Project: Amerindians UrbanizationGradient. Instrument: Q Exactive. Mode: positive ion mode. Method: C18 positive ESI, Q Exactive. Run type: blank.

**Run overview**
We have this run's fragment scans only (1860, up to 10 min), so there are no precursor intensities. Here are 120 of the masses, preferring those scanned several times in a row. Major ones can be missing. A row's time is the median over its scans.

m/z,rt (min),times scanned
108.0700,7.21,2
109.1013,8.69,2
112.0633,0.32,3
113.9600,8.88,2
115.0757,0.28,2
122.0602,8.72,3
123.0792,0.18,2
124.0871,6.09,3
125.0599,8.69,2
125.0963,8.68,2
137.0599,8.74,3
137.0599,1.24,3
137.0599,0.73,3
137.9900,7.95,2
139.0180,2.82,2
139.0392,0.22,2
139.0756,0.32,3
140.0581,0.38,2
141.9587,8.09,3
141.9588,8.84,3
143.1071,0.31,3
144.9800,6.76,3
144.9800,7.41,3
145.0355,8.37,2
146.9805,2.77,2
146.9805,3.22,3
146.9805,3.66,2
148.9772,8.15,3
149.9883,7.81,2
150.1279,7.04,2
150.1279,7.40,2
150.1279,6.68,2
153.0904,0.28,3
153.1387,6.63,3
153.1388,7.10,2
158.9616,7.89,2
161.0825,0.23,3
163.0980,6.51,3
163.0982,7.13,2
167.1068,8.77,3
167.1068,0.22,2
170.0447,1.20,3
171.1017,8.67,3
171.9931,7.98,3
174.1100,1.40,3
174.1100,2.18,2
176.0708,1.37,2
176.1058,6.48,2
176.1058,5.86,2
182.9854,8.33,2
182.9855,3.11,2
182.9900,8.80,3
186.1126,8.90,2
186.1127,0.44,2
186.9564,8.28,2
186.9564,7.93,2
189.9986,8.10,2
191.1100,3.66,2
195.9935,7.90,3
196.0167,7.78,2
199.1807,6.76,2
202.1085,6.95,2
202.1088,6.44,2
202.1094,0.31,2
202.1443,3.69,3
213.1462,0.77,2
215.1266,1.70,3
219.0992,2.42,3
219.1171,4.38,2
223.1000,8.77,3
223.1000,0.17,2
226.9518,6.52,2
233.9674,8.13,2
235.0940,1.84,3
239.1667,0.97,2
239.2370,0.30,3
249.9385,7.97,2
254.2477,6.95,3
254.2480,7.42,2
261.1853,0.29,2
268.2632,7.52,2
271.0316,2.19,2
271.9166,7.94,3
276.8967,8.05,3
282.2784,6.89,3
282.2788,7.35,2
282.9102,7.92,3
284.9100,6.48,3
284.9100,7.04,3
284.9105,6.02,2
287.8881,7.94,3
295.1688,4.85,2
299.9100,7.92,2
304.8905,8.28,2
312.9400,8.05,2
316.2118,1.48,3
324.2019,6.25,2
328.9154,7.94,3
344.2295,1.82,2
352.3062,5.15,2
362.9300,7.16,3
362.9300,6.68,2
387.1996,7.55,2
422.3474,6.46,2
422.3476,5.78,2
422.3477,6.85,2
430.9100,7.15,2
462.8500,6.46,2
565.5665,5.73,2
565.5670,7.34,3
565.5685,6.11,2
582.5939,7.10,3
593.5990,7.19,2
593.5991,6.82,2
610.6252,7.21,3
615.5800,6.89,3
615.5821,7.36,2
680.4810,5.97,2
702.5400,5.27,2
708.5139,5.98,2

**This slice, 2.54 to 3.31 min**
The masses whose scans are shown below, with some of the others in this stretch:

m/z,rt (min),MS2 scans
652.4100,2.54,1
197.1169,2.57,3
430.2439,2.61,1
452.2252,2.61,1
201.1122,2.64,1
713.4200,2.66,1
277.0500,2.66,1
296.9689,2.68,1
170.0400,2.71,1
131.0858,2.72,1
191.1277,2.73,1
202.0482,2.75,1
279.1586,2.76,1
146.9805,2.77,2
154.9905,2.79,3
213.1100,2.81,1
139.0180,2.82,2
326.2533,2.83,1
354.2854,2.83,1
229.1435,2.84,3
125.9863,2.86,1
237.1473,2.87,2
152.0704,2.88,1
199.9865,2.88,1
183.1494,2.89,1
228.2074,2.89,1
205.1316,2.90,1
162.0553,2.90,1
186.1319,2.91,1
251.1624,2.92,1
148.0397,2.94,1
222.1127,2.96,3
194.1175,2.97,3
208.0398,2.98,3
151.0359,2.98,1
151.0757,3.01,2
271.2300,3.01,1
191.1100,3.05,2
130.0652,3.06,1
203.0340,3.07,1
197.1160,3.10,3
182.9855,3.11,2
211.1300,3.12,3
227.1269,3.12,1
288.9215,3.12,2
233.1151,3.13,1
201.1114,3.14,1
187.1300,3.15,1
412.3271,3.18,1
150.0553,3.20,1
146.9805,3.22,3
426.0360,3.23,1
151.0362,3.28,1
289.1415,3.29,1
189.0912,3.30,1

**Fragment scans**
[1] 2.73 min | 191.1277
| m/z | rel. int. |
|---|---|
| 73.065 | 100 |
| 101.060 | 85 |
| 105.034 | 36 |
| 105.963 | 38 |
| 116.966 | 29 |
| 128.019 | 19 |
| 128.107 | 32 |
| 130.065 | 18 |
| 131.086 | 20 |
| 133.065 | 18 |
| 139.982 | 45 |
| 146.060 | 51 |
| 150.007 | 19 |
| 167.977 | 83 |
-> Composition C9H19O4+; not identified further. A better scan would help confirm this. Much of the strong signal is not assigned to this ion.

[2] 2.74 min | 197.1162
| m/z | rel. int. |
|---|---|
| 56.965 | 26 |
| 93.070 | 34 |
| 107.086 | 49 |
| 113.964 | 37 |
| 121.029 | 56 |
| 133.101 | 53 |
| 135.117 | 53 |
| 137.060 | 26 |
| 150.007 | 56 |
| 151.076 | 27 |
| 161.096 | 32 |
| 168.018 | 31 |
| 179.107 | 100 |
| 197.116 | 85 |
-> Mass differences fit CH2O2 + H2O to 133.101. Fragments with one fitting formula: 151.076 C9H11O2+, 135.117 C10H15+, 133.101 C10H13+, 107.086 C8H11+, 93.070 C7H9+.

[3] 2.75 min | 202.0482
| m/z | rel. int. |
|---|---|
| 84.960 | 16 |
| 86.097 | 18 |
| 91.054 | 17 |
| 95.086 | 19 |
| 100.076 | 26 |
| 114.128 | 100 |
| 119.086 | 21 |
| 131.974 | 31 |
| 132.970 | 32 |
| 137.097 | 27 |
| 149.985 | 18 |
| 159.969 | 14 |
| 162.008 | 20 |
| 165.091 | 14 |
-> Fragments with one fitting formula: 91.054 C7H7+. Often a marker: 91.054 (benzyl or tropylium); isomers are possible.

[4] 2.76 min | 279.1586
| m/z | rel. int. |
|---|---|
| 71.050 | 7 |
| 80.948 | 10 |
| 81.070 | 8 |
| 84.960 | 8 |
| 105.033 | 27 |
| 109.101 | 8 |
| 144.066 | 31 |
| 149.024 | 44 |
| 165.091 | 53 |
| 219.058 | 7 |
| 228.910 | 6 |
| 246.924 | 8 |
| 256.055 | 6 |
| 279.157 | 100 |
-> Fragments with one fitting formula: 109.101 C8H13+, 81.070 C6H9+, 71.050 C4H7O+. Formula candidates: C10H24N4O3P+ 0.30.

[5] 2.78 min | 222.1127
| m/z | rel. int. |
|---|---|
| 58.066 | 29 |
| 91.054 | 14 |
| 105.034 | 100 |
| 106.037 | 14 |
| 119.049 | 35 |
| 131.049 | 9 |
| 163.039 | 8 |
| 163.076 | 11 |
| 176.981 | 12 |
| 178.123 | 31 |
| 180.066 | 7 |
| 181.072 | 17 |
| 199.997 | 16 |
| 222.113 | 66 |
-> Mass differences fit CO2 to 178.123. Ion C12H16NO3+, likely [M]+ of C12H16NO3; structure open. A better scan would help confirm this.
Structure candidates for C12H16NO3 [M]+, most likely first:
C[N+](C)(C)C(C(=O)O)C(=O)c1ccccc1 (in silico) (15%)
other (85%)

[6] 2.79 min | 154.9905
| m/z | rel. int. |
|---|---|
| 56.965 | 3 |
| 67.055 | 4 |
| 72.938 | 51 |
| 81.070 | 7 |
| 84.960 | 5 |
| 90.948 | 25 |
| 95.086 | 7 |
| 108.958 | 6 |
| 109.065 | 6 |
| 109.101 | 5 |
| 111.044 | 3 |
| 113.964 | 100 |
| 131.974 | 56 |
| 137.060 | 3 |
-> Likely inorganic or metal-containing ion.

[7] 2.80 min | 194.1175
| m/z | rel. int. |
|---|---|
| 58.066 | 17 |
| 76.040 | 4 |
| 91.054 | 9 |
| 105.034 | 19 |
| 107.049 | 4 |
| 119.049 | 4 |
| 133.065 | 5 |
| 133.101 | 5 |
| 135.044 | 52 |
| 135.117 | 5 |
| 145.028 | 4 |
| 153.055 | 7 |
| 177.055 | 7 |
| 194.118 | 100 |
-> Mass differences fit C3H9N to 135.044. Assigned product ions: 135.044 C8H7O2+, 105.034 C7H5O+. Ion formula probably C11H16NO2+.

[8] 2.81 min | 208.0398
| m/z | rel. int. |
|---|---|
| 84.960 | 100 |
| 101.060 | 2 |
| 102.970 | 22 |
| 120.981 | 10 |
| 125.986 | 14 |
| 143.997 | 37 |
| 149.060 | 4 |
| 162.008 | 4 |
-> Likely calcium adduct ion: CaC7H10N3O2+.

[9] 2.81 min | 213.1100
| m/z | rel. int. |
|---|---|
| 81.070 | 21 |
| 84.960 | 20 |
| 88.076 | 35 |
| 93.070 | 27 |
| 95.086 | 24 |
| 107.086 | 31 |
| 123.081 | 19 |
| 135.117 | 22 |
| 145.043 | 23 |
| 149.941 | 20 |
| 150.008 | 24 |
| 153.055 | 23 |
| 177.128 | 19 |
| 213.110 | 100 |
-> Fragments with one fitting formula: 153.055 C8H9O3+, 88.076 C4H10NO+.

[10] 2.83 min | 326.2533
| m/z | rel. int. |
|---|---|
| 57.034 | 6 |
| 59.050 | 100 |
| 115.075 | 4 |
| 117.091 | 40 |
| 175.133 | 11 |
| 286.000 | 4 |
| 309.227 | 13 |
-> Mass differences fit NH3 to 309.227. Fragment formulas: 309.227 C15H33O6+, 175.133 C9H19O3+, 117.091 C6H13O2+, 59.050 C3H7O+, 57.034 C3H5O+. [M+NH4]+ of C15H32O6, probably PPG (5), CC(O)COC(C)COC(C)COC(C)COC(C)CO. Class: Organooxygen compounds.
Structure candidates for C15H32O6 [M+NH4]+, most likely first:
PPG (5), CC(O)COC(C)COC(C)COC(C)COC(C)CO (71%)
OCCCOCCCOCCCOCCCOCCCO (9%)
CC(O)COCC(C)OC(C)COCC(C)OC(C)CO (3%)
other (17%)

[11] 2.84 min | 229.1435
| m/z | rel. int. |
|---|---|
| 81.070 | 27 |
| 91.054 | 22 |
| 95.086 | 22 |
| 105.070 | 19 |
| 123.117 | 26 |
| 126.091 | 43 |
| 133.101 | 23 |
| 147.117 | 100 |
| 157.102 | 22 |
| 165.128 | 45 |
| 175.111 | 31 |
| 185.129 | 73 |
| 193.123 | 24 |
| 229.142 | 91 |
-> Mass differences fit 2 H2O to 193.123, 3 H2O to 175.111, CH2O2 + H2O to 165.128. Peaks explained: 175.111 C12H15O+, 165.128 C11H17O+, 147.117 C11H15+. Tentatively the lipid FA 12:2;O2 (C12H20O4, [M+H]+).

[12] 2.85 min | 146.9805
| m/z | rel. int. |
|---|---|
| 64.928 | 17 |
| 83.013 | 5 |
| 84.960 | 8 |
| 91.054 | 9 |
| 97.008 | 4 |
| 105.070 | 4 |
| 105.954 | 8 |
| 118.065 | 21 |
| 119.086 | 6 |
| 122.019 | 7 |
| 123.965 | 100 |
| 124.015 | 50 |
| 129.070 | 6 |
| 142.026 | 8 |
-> No confident match or formula.

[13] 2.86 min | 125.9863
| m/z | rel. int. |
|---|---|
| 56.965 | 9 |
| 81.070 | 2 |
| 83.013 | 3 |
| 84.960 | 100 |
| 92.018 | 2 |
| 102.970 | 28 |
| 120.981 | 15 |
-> Likely calcium adduct ion: CaC3H4NO2+.

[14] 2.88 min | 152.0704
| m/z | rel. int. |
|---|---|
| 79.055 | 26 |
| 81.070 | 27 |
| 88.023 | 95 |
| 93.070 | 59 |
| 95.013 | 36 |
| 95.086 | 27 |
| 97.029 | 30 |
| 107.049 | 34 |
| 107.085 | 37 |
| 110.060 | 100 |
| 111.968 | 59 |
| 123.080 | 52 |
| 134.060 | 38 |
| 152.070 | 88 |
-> Mass differences fit H2O to 134.060, C2H2O to 110.060, CH3NO to 107.049. Peaks explained: 134.060 C8H8NO+, 110.060 C6H8NO+, 107.049 C7H7O+, 97.029 C5H5O2+, 95.013 C5H3O2+, 93.070 C7H9+. Ion formula probably C8H10NO2+.

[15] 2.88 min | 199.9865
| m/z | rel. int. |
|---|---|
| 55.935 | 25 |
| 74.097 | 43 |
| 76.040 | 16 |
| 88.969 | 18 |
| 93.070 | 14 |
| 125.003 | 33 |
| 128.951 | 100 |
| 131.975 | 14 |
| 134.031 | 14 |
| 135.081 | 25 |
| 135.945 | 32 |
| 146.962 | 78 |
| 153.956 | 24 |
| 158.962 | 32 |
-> Likely inorganic or metal-containing ion.

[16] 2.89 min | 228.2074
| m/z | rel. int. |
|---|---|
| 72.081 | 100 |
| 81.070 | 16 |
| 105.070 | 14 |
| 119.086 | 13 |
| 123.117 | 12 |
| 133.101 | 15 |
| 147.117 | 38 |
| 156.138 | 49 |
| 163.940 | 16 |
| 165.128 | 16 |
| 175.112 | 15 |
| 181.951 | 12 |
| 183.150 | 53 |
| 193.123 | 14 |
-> Mass differences fit C2H7N to 183.150. Ion formula probably C12H26N3O+. A better scan would help confirm this.

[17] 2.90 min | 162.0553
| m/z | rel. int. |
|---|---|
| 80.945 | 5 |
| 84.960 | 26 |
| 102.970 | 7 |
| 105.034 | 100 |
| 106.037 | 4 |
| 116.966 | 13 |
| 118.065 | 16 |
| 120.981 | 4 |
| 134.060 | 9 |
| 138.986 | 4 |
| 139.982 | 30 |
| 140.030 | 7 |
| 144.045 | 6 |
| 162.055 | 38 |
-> Mass differences fit CO2 to 118.065. Assigned ions: 118.065 C8H8N+, 105.034 C7H5O+. Ion formula probably C9H8NO2+.

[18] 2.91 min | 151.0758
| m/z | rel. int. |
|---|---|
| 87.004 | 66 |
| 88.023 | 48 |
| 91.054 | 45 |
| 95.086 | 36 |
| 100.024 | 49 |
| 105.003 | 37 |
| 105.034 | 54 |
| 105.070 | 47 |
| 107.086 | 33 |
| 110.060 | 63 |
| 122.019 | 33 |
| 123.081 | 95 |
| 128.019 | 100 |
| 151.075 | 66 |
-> Mass differences fit CO to 123.081, CH2O2 to 105.070, C2H6O to 105.034, C2H4O2 to 91.054. Assigned product ions: 123.081 C8H11O+, 105.034 C7H5O+. Composition C9H11O2+; not identified further. Possibly formed in the source.

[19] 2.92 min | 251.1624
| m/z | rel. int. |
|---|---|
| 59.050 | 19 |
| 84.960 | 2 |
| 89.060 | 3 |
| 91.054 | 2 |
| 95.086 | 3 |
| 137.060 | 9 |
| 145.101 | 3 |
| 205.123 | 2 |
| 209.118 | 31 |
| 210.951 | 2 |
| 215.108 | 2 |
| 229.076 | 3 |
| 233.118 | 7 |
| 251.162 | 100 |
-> Fragments with one fitting formula: 145.101 C11H13+, 95.086 C7H11+, 91.054 C7H7+, 89.060 C4H9O2+, 59.050 C3H7O+.

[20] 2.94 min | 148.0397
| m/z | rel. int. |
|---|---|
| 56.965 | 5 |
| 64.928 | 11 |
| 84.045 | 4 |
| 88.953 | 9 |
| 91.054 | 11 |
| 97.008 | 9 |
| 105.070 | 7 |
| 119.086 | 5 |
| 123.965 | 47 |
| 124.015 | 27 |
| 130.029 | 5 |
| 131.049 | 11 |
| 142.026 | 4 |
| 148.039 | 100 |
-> Mass differences fit H2O to 130.029. Ion formula probably C8H6NO2+. This spectrum alone may not be enough to confirm it.

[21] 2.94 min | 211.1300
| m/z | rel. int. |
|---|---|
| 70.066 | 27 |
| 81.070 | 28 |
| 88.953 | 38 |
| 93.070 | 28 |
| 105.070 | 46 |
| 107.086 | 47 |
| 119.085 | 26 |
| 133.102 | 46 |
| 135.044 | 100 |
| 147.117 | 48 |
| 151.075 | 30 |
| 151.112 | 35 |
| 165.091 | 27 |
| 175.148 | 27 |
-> Unassigned.

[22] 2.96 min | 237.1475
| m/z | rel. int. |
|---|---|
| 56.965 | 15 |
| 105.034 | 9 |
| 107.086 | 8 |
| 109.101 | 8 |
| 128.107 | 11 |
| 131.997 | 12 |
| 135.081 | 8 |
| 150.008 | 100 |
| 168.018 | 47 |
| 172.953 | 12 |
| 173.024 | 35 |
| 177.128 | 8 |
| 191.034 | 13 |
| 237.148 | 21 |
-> Ion formula probably C12H22NaO3+. This spectrum alone may not be enough to confirm it. Much of the strong signal is not assigned to this ion.

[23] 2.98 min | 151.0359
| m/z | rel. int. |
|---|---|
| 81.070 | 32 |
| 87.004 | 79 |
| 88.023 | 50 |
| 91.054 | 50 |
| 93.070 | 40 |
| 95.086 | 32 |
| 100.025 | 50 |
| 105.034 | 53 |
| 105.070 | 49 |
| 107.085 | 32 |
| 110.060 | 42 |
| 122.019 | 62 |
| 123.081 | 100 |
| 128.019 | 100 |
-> Not annotated.

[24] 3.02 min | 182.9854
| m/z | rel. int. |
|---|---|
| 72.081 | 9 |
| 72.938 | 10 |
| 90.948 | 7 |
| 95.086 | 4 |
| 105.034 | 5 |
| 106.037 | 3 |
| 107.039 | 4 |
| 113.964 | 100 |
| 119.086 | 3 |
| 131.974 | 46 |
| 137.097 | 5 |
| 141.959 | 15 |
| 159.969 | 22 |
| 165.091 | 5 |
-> Likely iron adduct ion: FeC5H7N2O2+. A better scan would help confirm this.

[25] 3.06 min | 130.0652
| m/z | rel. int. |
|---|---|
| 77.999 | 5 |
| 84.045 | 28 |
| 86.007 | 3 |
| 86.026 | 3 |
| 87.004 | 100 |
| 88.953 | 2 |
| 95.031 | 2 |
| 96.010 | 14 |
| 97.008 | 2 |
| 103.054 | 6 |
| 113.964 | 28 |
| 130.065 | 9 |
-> Fragments with one fitting formula: 103.054 C8H7+.

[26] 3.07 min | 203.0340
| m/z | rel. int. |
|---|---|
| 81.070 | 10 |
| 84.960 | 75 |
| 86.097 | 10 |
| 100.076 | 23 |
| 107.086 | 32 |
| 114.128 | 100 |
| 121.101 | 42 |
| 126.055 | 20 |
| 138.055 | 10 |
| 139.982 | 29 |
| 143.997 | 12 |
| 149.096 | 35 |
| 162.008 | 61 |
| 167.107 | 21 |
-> Composition C11H7O4+; not identified further. Possibly formed in the source. Much of the strong signal is not assigned to this ion.

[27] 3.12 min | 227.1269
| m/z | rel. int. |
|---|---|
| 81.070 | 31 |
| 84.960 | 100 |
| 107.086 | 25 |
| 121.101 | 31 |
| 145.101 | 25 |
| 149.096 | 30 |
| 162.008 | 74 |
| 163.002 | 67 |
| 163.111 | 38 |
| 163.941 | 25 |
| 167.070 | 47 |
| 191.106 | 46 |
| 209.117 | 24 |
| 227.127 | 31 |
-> Mass differences fit H2O to 209.117, 2 H2O to 191.106, CH2O2 + H2O to 163.111. Ion formula probably C12H19O4+. A better scan would help confirm this.

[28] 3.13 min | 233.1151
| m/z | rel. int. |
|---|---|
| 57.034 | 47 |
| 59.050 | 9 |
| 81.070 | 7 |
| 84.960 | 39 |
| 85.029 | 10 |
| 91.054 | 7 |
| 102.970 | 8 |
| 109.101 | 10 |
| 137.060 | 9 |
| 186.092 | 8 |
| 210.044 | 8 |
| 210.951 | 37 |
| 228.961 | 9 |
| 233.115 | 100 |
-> Likely inorganic or metal-containing ion. A better scan would help confirm this.

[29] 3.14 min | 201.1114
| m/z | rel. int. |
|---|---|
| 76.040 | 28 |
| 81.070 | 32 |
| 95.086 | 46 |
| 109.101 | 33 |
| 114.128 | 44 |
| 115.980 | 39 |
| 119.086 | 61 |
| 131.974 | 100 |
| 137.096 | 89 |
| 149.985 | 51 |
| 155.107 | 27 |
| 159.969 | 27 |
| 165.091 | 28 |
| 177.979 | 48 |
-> Mass differences fit 2 H2O to 165.091, CH2O2 to 155.107, CH2O2 + H2O to 137.096. Assigned ions: 165.091 C10H13O2+, 137.096 C9H13O+, 119.086 C9H11+, 109.101 C8H13+, 95.086 C7H11+, 81.070 C6H9+. Ion C10H17O4+, likely [M+H]+ of C10H16O4; structure open. Much of the strong signal is not assigned to this ion.

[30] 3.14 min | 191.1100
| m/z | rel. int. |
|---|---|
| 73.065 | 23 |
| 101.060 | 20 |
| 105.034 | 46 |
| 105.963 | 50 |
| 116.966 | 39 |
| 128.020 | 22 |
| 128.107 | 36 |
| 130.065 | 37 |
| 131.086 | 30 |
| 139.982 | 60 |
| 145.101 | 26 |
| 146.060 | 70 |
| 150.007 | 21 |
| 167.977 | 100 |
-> Fragments with one fitting formula: 128.107 C7H14NO+, 101.060 C5H9O2+, 73.065 C4H9O+.

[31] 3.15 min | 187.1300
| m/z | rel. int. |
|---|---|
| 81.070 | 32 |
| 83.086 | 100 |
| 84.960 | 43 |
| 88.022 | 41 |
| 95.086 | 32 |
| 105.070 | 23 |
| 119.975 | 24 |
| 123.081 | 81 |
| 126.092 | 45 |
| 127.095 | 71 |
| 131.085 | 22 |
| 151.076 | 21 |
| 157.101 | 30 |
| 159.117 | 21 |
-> Fragments with one fitting formula: 126.092 C7H12NO+.

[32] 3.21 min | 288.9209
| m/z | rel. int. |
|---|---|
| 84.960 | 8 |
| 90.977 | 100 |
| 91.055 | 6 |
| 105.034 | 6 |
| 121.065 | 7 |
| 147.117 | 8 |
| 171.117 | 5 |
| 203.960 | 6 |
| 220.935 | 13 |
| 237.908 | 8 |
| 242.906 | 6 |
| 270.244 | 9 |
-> Likely inorganic or metal-containing ion. A better scan would help confirm this.

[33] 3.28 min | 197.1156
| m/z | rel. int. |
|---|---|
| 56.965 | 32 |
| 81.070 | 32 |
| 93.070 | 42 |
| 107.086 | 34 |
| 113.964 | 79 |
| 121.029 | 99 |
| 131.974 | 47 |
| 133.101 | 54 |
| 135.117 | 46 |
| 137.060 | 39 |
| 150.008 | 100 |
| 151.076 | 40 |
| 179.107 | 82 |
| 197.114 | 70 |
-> Fragments with one fitting formula: 135.117 C10H15+, 133.101 C10H13+, 107.086 C8H11+, 93.070 C7H9+.

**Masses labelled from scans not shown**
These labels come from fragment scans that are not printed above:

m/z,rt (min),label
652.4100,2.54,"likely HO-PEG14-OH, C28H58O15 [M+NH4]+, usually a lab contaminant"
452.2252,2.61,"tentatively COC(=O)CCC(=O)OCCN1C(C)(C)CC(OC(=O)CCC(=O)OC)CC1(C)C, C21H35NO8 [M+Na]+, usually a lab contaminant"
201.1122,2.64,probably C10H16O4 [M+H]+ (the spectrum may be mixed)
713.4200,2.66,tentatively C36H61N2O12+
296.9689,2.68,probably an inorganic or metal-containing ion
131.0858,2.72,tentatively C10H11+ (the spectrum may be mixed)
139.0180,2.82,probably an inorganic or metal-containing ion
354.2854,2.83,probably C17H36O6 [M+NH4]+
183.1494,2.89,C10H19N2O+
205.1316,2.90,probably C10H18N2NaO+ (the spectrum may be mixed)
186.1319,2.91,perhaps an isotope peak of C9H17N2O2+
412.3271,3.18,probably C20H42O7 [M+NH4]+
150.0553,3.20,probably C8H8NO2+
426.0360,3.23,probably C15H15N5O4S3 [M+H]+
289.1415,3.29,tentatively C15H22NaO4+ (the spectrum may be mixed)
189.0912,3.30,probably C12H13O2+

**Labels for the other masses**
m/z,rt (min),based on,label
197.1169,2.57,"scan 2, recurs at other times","not assigned (perhaps background, or a peak's tail)"
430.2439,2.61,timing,"probably [M+H]+ of the molecule that gives 452.2252 (C21H35NO8), usually a lab contaminant"
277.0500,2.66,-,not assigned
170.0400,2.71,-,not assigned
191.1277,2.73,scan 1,probably C9H19O4+ (the spectrum may be mixed)
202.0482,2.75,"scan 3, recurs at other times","not assigned (perhaps background, or a peak's tail)"
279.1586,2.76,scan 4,not assigned
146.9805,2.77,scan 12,not assigned
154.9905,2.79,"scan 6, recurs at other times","probably an inorganic or metal-containing ion (perhaps background, or a peak's tail)"
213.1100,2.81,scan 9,not assigned
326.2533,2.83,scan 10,"likely PPG (5), C15H32O6 [M+NH4]+, usually a lab contaminant"
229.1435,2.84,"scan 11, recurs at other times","tentatively FA 12:2;O2, C12H20O4 [M+H]+ (perhaps background, or a peak's tail)"
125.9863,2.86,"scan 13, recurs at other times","probably a calcium adduct ion (perhaps background, or a peak's tail)"
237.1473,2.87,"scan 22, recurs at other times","tentatively C12H22NaO3+ (the spectrum may be mixed) (perhaps background, or a peak's tail)"
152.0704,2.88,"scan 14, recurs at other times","tentatively C8H10NO2+ (perhaps background, or a peak's tail)"
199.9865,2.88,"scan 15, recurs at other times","probably an inorganic or metal-containing ion (perhaps background, or a peak's tail)"
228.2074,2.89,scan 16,tentatively C12H26N3O+
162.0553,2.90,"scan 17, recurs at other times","tentatively C9H8NO2+ (perhaps background, or a peak's tail)"
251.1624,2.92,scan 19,not assigned
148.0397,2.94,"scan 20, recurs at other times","tentatively C8H6NO2+ (perhaps background, or a peak's tail)"
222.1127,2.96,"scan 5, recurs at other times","probably C12H16NO3 [M]+ (perhaps background, or a peak's tail)"
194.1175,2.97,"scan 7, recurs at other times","tentatively C11H16NO2+ (perhaps background, or a peak's tail)"
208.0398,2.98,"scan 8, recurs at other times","probably a calcium adduct ion (perhaps background, or a peak's tail)"
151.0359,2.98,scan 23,not assigned
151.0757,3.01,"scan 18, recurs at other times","probably C9H11O2+ (perhaps background, or a peak's tail)"
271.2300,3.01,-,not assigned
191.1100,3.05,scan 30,not assigned
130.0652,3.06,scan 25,not assigned
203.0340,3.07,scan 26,probably C11H7O4+ (the spectrum may be mixed)
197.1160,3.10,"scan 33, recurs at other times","not assigned (perhaps background, or a peak's tail)"
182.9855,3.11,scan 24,probably an iron adduct ion
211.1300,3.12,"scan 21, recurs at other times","not assigned (perhaps background, or a peak's tail)"
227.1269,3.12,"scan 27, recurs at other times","tentatively C12H19O4+ (perhaps background, or a peak's tail)"
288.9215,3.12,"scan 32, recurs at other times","probably an inorganic or metal-containing ion (perhaps background, or a peak's tail)"
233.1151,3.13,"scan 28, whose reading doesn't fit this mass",not assigned
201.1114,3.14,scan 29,probably C10H16O4 [M+H]+ (the spectrum may be mixed)
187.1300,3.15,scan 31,not assigned
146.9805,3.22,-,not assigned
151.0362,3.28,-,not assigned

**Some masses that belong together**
- At 2.61 min, 2 masses probably come from one molecule, tentatively COC(=O)CCC(=O)OCCN1C(C)(C)CC(OC(=O)CCC(=O)OC)CC1(C)C (C21H35NO8), usually a lab contaminant: 452.2252 [M+Na]+ and 430.2439 [M+H]+.